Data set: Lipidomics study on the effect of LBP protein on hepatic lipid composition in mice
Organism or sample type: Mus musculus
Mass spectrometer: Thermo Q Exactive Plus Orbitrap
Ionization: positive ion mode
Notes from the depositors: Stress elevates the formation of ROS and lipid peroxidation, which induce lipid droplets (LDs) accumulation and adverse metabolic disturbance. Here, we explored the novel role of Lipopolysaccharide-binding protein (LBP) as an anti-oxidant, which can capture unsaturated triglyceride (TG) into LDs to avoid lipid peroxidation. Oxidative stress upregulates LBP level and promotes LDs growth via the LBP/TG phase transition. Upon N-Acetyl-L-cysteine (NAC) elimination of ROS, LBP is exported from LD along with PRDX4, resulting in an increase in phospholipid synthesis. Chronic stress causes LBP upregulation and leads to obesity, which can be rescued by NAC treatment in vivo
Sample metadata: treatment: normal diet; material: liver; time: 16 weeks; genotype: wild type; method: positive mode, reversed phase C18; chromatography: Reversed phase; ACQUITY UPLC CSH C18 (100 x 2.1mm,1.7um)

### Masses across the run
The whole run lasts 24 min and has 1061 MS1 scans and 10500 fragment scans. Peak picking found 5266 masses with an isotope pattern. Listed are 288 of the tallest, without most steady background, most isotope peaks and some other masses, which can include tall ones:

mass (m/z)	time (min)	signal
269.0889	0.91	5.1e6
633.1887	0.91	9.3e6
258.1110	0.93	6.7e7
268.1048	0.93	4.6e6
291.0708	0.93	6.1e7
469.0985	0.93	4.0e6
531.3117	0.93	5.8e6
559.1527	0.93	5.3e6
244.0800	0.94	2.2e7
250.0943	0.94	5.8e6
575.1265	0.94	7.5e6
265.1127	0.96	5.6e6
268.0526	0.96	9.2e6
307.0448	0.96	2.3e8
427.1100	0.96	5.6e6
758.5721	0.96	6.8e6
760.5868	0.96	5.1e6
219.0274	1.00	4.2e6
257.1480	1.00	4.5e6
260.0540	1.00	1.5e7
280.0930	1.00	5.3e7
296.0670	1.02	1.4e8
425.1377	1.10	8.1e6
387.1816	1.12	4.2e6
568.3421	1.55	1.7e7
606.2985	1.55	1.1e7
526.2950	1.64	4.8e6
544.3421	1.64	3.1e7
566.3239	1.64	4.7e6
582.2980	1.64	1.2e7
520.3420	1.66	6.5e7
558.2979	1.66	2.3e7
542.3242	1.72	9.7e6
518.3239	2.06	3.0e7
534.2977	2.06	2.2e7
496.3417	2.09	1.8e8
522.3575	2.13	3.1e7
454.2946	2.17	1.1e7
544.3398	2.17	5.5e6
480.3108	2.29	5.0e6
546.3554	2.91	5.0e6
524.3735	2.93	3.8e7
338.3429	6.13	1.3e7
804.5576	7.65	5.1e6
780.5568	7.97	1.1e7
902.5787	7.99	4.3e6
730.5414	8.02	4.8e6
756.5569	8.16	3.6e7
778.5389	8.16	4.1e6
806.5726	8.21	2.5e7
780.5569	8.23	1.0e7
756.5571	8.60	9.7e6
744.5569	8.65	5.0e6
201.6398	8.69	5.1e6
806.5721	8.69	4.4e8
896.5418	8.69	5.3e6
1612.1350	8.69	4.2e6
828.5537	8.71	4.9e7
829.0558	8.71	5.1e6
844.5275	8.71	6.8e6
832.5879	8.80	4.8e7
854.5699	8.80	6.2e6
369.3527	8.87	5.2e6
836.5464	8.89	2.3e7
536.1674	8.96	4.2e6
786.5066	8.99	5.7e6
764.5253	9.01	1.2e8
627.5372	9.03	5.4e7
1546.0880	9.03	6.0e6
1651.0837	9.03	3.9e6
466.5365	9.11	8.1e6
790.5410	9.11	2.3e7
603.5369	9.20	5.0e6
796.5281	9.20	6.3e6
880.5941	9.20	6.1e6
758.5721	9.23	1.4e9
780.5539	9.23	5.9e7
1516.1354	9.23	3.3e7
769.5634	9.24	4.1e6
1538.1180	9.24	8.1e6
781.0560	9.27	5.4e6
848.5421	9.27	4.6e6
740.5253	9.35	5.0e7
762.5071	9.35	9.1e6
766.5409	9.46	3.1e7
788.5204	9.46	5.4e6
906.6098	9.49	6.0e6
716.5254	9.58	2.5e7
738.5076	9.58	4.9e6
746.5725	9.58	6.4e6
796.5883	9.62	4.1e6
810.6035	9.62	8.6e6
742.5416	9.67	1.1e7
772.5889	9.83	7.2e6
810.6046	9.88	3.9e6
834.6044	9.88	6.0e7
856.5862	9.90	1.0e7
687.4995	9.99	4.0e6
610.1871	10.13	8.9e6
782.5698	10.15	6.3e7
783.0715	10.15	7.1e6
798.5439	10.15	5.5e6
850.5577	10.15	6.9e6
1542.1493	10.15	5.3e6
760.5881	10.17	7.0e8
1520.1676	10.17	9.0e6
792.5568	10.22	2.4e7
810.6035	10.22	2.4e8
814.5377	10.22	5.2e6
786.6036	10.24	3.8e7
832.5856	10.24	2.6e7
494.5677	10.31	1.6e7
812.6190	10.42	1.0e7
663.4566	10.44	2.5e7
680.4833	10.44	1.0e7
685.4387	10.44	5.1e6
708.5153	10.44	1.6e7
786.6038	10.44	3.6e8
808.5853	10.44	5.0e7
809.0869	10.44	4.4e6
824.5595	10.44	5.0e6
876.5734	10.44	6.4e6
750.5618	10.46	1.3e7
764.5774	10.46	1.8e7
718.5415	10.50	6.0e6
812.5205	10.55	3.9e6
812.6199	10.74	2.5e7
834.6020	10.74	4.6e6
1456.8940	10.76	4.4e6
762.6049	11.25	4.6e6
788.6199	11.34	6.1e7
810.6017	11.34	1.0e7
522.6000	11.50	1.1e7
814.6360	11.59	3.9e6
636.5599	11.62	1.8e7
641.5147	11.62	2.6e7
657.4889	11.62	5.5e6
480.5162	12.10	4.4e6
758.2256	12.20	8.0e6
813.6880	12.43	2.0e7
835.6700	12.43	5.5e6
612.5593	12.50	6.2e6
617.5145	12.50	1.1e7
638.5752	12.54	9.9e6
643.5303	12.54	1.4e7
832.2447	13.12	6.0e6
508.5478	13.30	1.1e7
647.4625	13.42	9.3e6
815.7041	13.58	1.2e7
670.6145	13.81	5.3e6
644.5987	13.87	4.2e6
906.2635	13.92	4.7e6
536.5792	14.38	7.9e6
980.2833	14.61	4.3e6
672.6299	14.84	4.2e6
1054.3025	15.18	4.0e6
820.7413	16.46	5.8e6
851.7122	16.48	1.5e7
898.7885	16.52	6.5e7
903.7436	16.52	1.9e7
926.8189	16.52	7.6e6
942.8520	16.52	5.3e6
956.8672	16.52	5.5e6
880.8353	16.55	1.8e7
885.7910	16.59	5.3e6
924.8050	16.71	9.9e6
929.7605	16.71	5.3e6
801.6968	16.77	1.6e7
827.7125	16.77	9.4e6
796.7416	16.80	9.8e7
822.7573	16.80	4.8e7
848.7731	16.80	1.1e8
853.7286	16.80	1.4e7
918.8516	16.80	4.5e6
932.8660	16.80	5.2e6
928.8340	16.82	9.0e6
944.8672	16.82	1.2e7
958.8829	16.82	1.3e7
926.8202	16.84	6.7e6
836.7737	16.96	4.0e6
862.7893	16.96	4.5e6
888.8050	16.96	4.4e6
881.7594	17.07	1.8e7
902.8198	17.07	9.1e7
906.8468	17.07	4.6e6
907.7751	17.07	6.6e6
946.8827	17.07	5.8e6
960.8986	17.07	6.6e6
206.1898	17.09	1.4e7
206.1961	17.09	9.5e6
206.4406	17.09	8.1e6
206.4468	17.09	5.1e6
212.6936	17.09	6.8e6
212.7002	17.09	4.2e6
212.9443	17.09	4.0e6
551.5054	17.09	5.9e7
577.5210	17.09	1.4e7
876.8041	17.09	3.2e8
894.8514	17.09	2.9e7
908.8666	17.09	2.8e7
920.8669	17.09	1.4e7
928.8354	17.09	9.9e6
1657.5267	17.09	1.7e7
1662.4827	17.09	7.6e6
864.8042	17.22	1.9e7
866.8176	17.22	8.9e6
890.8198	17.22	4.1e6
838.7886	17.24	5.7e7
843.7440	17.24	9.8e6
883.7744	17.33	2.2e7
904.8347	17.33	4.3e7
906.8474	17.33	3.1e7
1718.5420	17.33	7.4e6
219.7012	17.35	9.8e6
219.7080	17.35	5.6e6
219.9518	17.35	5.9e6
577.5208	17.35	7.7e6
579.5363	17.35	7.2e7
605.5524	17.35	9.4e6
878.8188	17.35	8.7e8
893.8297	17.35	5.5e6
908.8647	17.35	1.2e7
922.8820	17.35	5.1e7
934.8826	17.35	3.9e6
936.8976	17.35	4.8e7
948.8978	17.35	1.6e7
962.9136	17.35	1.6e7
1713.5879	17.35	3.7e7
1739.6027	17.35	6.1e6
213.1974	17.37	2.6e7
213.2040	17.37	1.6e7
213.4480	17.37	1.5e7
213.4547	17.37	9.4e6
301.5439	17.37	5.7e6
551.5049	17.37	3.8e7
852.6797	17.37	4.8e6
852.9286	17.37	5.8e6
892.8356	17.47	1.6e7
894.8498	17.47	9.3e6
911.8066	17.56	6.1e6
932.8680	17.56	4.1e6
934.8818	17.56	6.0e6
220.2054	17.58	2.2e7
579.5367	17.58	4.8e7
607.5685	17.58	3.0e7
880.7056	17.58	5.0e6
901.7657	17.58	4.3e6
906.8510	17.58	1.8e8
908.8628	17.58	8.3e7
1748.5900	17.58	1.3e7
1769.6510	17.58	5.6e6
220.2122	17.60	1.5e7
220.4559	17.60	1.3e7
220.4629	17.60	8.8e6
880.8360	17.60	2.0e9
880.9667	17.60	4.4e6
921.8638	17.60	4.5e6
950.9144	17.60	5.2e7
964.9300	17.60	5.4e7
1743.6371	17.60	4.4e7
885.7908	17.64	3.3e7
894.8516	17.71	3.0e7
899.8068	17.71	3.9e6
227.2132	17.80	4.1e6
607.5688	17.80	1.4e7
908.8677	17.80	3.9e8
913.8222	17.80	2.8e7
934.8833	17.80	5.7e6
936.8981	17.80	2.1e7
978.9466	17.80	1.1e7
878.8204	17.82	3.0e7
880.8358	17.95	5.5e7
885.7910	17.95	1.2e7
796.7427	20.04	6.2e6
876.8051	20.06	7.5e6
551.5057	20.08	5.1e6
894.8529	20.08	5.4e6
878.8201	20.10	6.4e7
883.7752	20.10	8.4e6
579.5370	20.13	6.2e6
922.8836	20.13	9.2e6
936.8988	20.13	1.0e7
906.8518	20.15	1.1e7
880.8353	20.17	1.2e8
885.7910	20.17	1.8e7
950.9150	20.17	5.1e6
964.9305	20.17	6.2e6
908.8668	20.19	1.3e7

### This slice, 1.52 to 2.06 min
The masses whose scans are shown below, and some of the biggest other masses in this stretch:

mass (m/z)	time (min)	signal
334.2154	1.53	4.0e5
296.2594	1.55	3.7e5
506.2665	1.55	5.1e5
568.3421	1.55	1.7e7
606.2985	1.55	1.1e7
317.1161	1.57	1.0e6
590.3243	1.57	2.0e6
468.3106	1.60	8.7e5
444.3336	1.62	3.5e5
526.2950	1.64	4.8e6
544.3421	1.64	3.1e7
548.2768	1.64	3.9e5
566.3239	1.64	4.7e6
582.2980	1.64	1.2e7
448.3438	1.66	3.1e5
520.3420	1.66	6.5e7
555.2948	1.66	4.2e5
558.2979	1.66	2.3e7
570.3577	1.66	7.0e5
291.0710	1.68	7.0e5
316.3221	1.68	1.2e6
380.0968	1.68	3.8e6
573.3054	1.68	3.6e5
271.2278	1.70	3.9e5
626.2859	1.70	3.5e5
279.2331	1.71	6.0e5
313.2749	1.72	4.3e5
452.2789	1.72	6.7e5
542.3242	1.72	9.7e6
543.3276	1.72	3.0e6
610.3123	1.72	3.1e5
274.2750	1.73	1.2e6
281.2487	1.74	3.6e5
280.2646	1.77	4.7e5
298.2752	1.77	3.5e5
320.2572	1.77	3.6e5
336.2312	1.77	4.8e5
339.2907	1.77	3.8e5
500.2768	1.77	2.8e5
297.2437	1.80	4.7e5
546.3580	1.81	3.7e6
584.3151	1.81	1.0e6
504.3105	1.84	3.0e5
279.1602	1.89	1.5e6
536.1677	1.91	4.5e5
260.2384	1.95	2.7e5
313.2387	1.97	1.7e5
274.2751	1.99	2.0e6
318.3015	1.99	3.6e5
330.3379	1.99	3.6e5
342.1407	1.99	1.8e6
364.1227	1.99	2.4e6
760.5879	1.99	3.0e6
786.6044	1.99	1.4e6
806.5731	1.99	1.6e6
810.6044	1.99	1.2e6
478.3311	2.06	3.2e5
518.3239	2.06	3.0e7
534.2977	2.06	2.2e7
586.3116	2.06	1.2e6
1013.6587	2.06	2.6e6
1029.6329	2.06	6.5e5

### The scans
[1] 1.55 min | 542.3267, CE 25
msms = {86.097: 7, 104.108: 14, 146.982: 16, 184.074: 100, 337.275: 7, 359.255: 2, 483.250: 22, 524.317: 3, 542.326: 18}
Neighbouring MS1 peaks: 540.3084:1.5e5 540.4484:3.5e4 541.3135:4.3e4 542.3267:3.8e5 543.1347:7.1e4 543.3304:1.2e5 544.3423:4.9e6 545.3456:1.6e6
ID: Best ion formula, uncertain: C26H50NNaO7P+. Estimated probability 0.87. Class: Glycerophospholipids.
Peak formulas, by exact mass: m/z 86.097 C5H12N+; m/z 104.108 C5H14NO+; m/z 146.982 C2H5NaO4P+; m/z 483.250 C23H41NaO7P+ (loss of C3H9N); m/z 542.326 C26H50NNaO7P+ precursor

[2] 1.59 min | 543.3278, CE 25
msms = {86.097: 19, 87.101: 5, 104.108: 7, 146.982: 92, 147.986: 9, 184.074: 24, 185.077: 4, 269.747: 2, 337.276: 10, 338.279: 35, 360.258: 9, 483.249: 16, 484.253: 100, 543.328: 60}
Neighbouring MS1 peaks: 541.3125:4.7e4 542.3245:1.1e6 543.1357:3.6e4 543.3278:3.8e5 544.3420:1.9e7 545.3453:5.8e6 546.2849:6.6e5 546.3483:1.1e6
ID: Low-mass fragments fit 104.108 C5H14NO+, 86.097 C5H12N+. No confident formula. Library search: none.

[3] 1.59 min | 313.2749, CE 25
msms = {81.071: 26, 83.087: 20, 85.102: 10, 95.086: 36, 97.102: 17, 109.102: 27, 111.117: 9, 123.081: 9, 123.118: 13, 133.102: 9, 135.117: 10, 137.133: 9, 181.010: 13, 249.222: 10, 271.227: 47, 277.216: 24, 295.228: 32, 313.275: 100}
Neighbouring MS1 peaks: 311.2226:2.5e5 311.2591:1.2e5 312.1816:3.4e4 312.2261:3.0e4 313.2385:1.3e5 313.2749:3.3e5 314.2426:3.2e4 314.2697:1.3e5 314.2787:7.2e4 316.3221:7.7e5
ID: Composition C19H37O3+; not identified further. Possibly formed in the source. Estimated probability 0.99.
Peak formulas, by exact mass: m/z 81.071 C6H9+; m/z 83.087 C6H11+; m/z 85.102 C6H13+; m/z 95.086 C7H11+; m/z 97.102 C7H13+; m/z 109.102 C8H13+; m/z 111.117 C8H15+; m/z 123.081 C8H11O+; m/z 123.118 C9H15+; m/z 133.102 C10H13+; m/z 135.117 C10H15+; m/z 137.133 C10H17+; m/z 313.275 C19H37O3+ precursor

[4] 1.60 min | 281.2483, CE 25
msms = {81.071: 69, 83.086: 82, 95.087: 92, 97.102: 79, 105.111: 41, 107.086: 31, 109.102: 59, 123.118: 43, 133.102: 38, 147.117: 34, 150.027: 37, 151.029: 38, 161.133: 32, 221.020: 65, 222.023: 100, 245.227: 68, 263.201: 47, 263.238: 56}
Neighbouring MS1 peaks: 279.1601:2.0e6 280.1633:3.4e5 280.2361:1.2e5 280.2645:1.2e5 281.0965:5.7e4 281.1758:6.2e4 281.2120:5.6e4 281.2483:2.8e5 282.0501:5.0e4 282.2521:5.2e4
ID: Composition C18H33O2+; not identified further. Estimated probability 0.99.
Peak formulas, by exact mass: m/z 81.071 C6H9+; m/z 83.086 C6H11+; m/z 95.087 C7H11+; m/z 97.102 C7H13+; m/z 107.086 C8H11+; m/z 109.102 C8H13+; m/z 123.118 C9H15+; m/z 133.102 C10H13+

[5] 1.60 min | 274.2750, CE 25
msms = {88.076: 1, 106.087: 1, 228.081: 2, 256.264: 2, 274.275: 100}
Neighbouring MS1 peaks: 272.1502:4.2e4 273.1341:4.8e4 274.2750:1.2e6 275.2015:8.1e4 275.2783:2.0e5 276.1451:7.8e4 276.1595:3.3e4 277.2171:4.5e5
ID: Composition C16H36NO2+; not identified further. A better scan would help confirm this.

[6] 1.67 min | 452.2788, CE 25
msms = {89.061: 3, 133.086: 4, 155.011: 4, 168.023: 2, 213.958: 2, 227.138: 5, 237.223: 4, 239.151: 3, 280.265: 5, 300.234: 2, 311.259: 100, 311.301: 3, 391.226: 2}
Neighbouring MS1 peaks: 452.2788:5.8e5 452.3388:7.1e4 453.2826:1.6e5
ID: [M+H]+ of LPE 16:1, C21H42NO7P (rule-based lipid annotation).
Peak formulas, by exact mass: m/z 237.223 C16H29O+; m/z 280.265 C18H34NO+

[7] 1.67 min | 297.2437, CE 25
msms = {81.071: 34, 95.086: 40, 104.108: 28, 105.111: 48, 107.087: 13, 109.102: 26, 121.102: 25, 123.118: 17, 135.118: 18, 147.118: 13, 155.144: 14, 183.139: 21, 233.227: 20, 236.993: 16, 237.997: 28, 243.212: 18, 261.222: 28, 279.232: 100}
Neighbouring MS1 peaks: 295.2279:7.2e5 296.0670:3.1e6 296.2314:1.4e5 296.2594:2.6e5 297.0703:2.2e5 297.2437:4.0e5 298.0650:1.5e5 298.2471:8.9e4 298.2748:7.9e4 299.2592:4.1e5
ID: Composition C18H33O3+; not identified further.

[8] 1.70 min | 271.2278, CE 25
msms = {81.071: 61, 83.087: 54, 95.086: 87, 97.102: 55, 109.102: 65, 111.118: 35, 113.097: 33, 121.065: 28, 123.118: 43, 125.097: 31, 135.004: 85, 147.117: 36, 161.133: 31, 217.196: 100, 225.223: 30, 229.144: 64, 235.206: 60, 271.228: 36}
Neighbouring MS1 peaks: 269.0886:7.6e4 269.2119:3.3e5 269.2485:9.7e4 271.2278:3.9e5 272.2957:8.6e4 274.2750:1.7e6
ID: Composition C16H31O3+; not identified further. Estimated probability 1.00.
Peak formulas, by exact mass: m/z 81.071 C6H9+; m/z 83.087 C6H11+; m/z 95.086 C7H11+; m/z 97.102 C7H13+; m/z 109.102 C8H13+; m/z 111.118 C8H15+; m/z 113.097 C7H13O+; m/z 121.065 C8H9O+; m/z 123.118 C9H15+; m/z 125.097 C8H13O+; m/z 147.117 C11H15+; m/z 217.196 C16H25+ (loss of 3 H2O); m/z 225.223 C15H29O+ (loss of CH2O2); m/z 271.228 C16H31O3+ precursor

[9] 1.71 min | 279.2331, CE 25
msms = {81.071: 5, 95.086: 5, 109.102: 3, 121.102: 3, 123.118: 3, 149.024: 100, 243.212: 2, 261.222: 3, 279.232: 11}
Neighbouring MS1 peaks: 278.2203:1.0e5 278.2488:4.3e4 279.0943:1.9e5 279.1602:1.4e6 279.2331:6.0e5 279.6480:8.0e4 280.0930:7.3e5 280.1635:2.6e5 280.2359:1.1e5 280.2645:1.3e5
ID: Composition C18H31O2+; not identified further. Possibly formed in the source. Some main peaks are unassigned, so the spectrum may be mixed. The spectrum may be mixed.

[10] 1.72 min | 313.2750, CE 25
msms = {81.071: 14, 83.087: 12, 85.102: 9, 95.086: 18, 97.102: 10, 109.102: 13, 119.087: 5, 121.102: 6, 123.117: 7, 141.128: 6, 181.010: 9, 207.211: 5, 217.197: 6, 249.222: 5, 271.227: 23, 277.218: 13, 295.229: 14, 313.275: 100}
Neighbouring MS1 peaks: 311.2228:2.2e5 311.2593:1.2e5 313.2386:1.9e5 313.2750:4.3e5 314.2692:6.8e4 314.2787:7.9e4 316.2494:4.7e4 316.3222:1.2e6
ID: Composition C19H37O3+; not identified further. Estimated probability 0.99.
Peak formulas, by exact mass: m/z 81.071 C6H9+; m/z 83.087 C6H11+; m/z 85.102 C6H13+; m/z 95.086 C7H11+; m/z 97.102 C7H13+; m/z 109.102 C8H13+; m/z 119.087 C9H11+; m/z 121.102 C9H13+; m/z 123.117 C9H15+; m/z 217.197 C16H25+; m/z 313.275 C19H37O3+ precursor

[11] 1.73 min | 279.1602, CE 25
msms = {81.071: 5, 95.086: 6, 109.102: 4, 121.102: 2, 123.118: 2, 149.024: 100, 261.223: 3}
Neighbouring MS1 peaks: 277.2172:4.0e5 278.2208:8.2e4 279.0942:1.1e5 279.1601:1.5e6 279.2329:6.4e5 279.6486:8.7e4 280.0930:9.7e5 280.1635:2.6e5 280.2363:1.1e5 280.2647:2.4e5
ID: Likely formula C16H22O4 ([M+H]+, ion C16H23O4+). Estimated probability 0.98. Class: Benzene and substituted derivatives.
Peak formulas, by exact mass: m/z 81.071 C6H9+; m/z 95.086 C7H11+; m/z 149.024 C8H5O3+

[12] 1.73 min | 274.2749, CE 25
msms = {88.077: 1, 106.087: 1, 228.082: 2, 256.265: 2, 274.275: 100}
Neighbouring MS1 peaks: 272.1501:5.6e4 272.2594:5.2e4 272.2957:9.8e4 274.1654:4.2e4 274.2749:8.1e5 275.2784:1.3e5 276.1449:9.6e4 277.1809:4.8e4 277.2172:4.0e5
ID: [M+H]+ of C16H35NO2; a weak lead is Lauryldiethanolamine, CCCCCCCCCCCCN(CCO)CCO or something close to it. Estimated probability 0.58.
Peak formulas, by exact mass: m/z 88.077 C4H10NO+; m/z 106.087 C4H12NO2+; m/z 256.265 C16H34NO+ (loss of H2O); m/z 274.275 C16H36NO2+ precursor

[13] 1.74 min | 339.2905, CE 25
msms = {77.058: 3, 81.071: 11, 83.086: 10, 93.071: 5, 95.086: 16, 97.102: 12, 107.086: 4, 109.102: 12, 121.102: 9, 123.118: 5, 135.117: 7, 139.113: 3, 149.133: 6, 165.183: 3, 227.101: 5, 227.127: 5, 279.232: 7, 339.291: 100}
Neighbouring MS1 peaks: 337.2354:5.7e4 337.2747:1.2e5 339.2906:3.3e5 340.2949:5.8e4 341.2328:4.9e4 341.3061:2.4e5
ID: Composition C21H39O3+; not identified further. Estimated probability 1.00. Class: Glycerolipids.
Peak formulas, by exact mass: m/z 81.071 C6H9+; m/z 83.086 C6H11+; m/z 93.071 C7H9+; m/z 95.086 C7H11+; m/z 97.102 C7H13+; m/z 107.086 C8H11+; m/z 109.102 C8H13+; m/z 121.102 C9H13+; m/z 123.118 C9H15+; m/z 135.117 C10H15+; m/z 139.113 C9H15O+; m/z 339.291 C21H39O3+ precursor

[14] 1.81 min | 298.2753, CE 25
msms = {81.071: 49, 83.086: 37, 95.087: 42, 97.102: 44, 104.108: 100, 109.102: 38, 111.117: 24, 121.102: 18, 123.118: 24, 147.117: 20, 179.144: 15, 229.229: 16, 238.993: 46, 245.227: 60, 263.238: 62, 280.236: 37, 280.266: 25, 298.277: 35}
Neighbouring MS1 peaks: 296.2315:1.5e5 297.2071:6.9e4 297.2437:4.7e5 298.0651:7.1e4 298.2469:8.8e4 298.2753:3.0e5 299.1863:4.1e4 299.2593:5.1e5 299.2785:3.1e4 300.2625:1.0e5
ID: Composition C18H36NO2+; not identified further. Estimated probability 1.00.
Peak formulas, by exact mass: m/z 81.071 C6H9+; m/z 83.086 C6H11+; m/z 95.087 C7H11+; m/z 97.102 C7H13+; m/z 109.102 C8H13+; m/z 111.117 C8H15+; m/z 121.102 C9H13+; m/z 123.118 C9H15+; m/z 147.117 C11H15+; m/z 280.266 C18H34NO+ (loss of H2O); m/z 298.277 C18H36NO2+ precursor

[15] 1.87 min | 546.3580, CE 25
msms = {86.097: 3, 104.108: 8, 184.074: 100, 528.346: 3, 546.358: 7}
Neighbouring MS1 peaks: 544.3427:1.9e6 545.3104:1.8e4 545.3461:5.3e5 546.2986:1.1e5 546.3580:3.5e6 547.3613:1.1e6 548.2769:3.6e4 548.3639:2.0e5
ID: Fragments are those of a lysophosphatidylcholine. Mass fits LPC 20:3, C28H52NO7P, as [M+H]+.
Peak formulas, by exact mass: m/z 104.108 C5H14NO+; m/z 184.074 C5H15NO4P+; m/z 546.358 C28H53NO7P+ precursor

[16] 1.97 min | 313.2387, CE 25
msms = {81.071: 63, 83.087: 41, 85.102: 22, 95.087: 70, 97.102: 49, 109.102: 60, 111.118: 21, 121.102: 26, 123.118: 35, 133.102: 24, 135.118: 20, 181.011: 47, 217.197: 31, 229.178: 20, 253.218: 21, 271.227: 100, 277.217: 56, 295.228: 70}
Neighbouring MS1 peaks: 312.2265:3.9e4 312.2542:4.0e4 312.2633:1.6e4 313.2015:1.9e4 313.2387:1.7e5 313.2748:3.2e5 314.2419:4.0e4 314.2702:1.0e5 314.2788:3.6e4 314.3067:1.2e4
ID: Composition C18H33O4+; not identified further. Estimated probability 0.98. The spectrum may be mixed.
Peak formulas, by exact mass: m/z 81.071 C6H9+; m/z 83.087 C6H11+; m/z 85.102 C6H13+; m/z 95.087 C7H11+; m/z 97.102 C7H13+; m/z 109.102 C8H13+; m/z 111.118 C8H15+; m/z 121.102 C9H13+; m/z 123.118 C9H15+; m/z 133.102 C10H13+; m/z 135.118 C10H15+; m/z 217.197 C16H25+; m/z 253.218 C16H29O2+ (loss of C2H4O2)

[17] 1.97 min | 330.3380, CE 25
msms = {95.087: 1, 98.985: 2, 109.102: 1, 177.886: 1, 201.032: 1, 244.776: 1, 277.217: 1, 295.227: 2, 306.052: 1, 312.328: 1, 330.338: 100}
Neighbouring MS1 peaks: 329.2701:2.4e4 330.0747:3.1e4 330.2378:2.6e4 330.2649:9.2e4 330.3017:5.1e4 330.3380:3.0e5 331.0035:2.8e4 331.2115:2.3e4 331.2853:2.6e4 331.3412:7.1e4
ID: Best ion formula, uncertain: C20H44NO2+. A better scan would help confirm this.

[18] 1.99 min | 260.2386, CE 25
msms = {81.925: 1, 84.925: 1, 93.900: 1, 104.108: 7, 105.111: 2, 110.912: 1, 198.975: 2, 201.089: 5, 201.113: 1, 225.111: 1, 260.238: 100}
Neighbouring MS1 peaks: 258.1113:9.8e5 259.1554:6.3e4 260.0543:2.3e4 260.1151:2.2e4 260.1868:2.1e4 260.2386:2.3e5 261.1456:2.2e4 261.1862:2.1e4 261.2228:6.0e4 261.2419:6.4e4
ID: Best ion formula, uncertain: C18H30N+. Another ion of the same compound would help confirm this.

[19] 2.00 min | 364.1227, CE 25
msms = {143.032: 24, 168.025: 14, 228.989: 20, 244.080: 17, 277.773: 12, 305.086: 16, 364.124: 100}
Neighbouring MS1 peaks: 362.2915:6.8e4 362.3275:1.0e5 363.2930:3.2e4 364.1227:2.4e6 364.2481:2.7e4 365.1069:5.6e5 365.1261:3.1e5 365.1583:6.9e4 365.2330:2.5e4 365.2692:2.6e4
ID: Best ion formula, uncertain: C12H23NNaO10+. Estimated probability 0.66.
Peak formulas, by exact mass: m/z 143.032 C4H8NaO4+; m/z 305.086 C10H18NaO9+ (loss of C2H5NO); m/z 364.124 C12H23NNaO10+ precursor

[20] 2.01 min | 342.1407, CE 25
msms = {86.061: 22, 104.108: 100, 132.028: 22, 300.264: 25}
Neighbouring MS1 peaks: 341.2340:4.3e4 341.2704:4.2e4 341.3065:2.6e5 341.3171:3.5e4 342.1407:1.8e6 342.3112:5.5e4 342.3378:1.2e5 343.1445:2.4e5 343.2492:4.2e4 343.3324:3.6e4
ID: Likely formula C12H23NO10 ([M+H]+, ion C12H24NO10+). Another ion of the same compound would help confirm this. Estimated probability 0.81.
Peak formulas, by exact mass: m/z 86.061 C4H8NO+; m/z 104.108 C5H14NO+

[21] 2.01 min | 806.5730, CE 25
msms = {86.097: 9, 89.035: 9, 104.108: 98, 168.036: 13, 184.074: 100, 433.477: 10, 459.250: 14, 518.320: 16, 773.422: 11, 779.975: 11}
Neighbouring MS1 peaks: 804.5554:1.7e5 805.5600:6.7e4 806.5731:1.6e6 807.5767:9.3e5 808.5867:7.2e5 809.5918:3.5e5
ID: PC 38:6, C46H80NO8P, [M+H]+; phosphatidylcholine by its class-specific fragments.
Peak formulas, by exact mass: m/z 86.097 C5H12N+; m/z 104.108 C5H14NO+; m/z 518.320 C30H47O5P+•

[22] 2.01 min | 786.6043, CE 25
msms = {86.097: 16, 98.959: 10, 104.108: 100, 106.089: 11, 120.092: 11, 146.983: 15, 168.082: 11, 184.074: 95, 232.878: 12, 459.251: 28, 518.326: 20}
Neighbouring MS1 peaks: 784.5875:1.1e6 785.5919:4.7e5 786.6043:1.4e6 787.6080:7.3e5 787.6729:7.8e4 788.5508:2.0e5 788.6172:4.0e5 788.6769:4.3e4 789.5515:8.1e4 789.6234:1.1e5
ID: Composition C44H85NO8P+; not identified further. Estimated probability 1.00. Class: Glycerophospholipids.
Peak formulas, by exact mass: m/z 86.097 C5H12N+; m/z 104.108 C5H14NO+; m/z 168.082 C12H10N+; m/z 184.074 C5H15NO4P+

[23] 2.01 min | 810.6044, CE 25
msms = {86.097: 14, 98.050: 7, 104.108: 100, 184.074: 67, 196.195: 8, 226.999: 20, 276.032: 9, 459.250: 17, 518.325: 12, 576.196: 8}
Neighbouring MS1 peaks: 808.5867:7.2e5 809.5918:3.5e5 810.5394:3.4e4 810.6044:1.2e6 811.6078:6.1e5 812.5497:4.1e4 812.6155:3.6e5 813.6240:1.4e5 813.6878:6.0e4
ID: PC 38:4, C46H84NO8P, [M+H]+; phosphatidylcholine by its class-specific fragments.
Peak formulas, by exact mass: m/z 86.097 C5H12N+; m/z 104.108 C5H14NO+; m/z 184.074 C5H15NO4P+

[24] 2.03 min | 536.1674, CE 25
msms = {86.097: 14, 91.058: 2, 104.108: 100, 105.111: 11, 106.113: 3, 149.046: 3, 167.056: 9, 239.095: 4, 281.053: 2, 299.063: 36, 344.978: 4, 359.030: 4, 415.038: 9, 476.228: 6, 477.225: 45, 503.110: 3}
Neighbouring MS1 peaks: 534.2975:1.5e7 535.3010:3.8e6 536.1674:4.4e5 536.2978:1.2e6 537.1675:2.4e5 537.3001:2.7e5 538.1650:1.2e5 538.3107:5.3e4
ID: Reads as siloxane background ion. A better scan would help confirm this. Estimated probability 0.93. The spectrum may be mixed.

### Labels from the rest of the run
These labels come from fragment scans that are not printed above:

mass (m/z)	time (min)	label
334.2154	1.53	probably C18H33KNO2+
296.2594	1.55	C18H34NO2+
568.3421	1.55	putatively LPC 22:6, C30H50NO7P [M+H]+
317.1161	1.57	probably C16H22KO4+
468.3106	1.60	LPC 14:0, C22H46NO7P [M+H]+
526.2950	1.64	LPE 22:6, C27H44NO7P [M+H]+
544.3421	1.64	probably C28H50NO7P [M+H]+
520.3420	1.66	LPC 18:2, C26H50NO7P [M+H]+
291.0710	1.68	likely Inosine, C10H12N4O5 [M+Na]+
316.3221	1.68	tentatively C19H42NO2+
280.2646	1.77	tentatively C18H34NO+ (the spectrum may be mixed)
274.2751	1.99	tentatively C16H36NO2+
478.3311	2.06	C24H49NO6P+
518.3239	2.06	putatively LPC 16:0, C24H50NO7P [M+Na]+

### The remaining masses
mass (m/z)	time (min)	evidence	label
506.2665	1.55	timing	probably [M+K]+ of the molecule that gives 468.3106 (LPC 14:0)
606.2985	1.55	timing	probably [M+K]+ of the molecule that gives 568.3421 (putatively LPC 22:6)
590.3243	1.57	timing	probably [M+Na]+ of the molecule that gives 568.3421 (putatively LPC 22:6)
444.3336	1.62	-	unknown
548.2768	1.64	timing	probably [M+Na]+ of the molecule that gives 526.2950 (LPE 22:6)
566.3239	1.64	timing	probably [M+Na]+ of the molecule that gives 544.3421 (C28H50NO7P)
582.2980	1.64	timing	probably [M+K]+ of the molecule that gives 544.3421 (C28H50NO7P)
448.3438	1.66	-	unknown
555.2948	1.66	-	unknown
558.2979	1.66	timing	probably [M+K]+ of the molecule that gives 520.3420 (LPC 18:2)
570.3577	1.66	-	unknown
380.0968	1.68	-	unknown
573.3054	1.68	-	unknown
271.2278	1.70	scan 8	C16H31O3+
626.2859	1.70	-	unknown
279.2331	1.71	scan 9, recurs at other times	probably C18H31O2+ (the spectrum may be mixed) (perhaps background, or a peak's tail)
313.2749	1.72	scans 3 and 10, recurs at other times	C19H37O3+ (perhaps background, or a peak's tail)
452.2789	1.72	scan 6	LPE 16:1, C21H42NO7P [M+H]+
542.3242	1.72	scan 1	tentatively C26H50NNaO7P+
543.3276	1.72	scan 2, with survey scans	probably an isotope peak of 542.3242
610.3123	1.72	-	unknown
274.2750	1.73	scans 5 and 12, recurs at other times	tentatively Lauryldiethanolamine or an isomer, C16H35NO2 [M+H]+, usually a lab contaminant (perhaps background, or a peak's tail)
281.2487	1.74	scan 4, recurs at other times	C18H33O2+ (perhaps background, or a peak's tail)
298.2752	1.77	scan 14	C18H36NO2+, which with 320.2572 and 336.2312 fits [M+H]+ of C18H35NO2
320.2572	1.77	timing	probably [M+Na]+ of the molecule that gives 298.2752 (C18H35NO2)
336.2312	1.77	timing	probably [M+K]+ of the molecule that gives 298.2752 (C18H35NO2)
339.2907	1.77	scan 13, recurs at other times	C21H39O3+ (perhaps background, or a peak's tail)
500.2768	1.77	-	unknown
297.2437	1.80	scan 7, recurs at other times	probably C18H33O3+ (perhaps background, or a peak's tail)
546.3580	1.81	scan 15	LPC 20:3, C28H52NO7P [M+H]+
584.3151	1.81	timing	probably [M+K]+ of the molecule that gives 546.3580 (LPC 20:3)
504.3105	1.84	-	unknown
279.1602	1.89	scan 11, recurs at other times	probably C16H22O4 [M+H]+ (perhaps background, or a peak's tail)
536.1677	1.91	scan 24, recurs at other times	probably a siloxane background ion (perhaps background, or a peak's tail)
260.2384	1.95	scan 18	tentatively C18H30N+
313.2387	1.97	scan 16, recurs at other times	C18H33O4+ (the spectrum may be mixed) (perhaps background, or a peak's tail)
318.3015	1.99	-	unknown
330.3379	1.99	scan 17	tentatively C20H44NO2+
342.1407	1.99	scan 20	probably C12H23NO10 [M+H]+
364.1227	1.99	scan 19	tentatively C12H23NNaO10+
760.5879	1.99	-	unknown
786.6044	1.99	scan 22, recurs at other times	C44H85NO8P+ (perhaps background, or a peak's tail)
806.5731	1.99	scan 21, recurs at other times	PC 38:6, C46H80NO8P [M+H]+ (perhaps background, or a peak's tail)
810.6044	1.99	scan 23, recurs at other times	PC 38:4, C46H84NO8P [M+H]+ (perhaps background, or a peak's tail)
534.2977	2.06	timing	probably [M+K]+ of the molecule that gives 518.3239 (putatively LPC 16:0)
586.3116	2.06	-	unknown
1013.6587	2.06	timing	probably [2M+Na]+ of the molecule that gives 518.3239 (putatively LPC 16:0)
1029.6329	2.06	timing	probably [2M+K]+ of the molecule that gives 518.3239 (putatively LPC 16:0)

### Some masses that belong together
- At 1.55 min, 3 masses probably come from one molecule, putatively LPC 22:6 (C30H50NO7P): 568.3421 [M+H]+, 590.3243 [M+Na]+ and 606.2985 [M+K]+.
- At 1.60 min, 2 masses probably come from one molecule, LPC 14:0 (C22H46NO7P): 468.3106 [M+H]+ and 506.2665 [M+K]+.
- At 1.64 min, 2 masses probably come from one molecule, LPE 22:6 (C27H44NO7P): 526.2950 [M+H]+ and 548.2768 [M+Na]+.
- At 1.64 min, 3 masses probably come from one molecule, C28H50NO7P: 544.3421 [M+H]+, 566.3239 [M+Na]+ and 582.2980 [M+K]+.
- At 1.66 min, 2 masses probably come from one molecule, LPC 18:2 (C26H50NO7P): 520.3420 [M+H]+ and 558.2979 [M+K]+.
- At 1.77 min, 3 masses probably come from one molecule, C18H35NO2: 298.2752 [M+H]+, 320.2572 [M+Na]+ and 336.2312 [M+K]+.
- At 1.81 min, 2 masses probably come from one molecule, LPC 20:3 (C28H52NO7P): 546.3580 [M+H]+ and 584.3151 [M+K]+.
- At 2.06 min, 4 masses probably come from one molecule, putatively LPC 16:0 (C24H50NO7P): 518.3239 [M+Na]+, 534.2977 [M+K]+, 1013.6587 [2M+Na]+ and 1029.6329 [2M+K]+.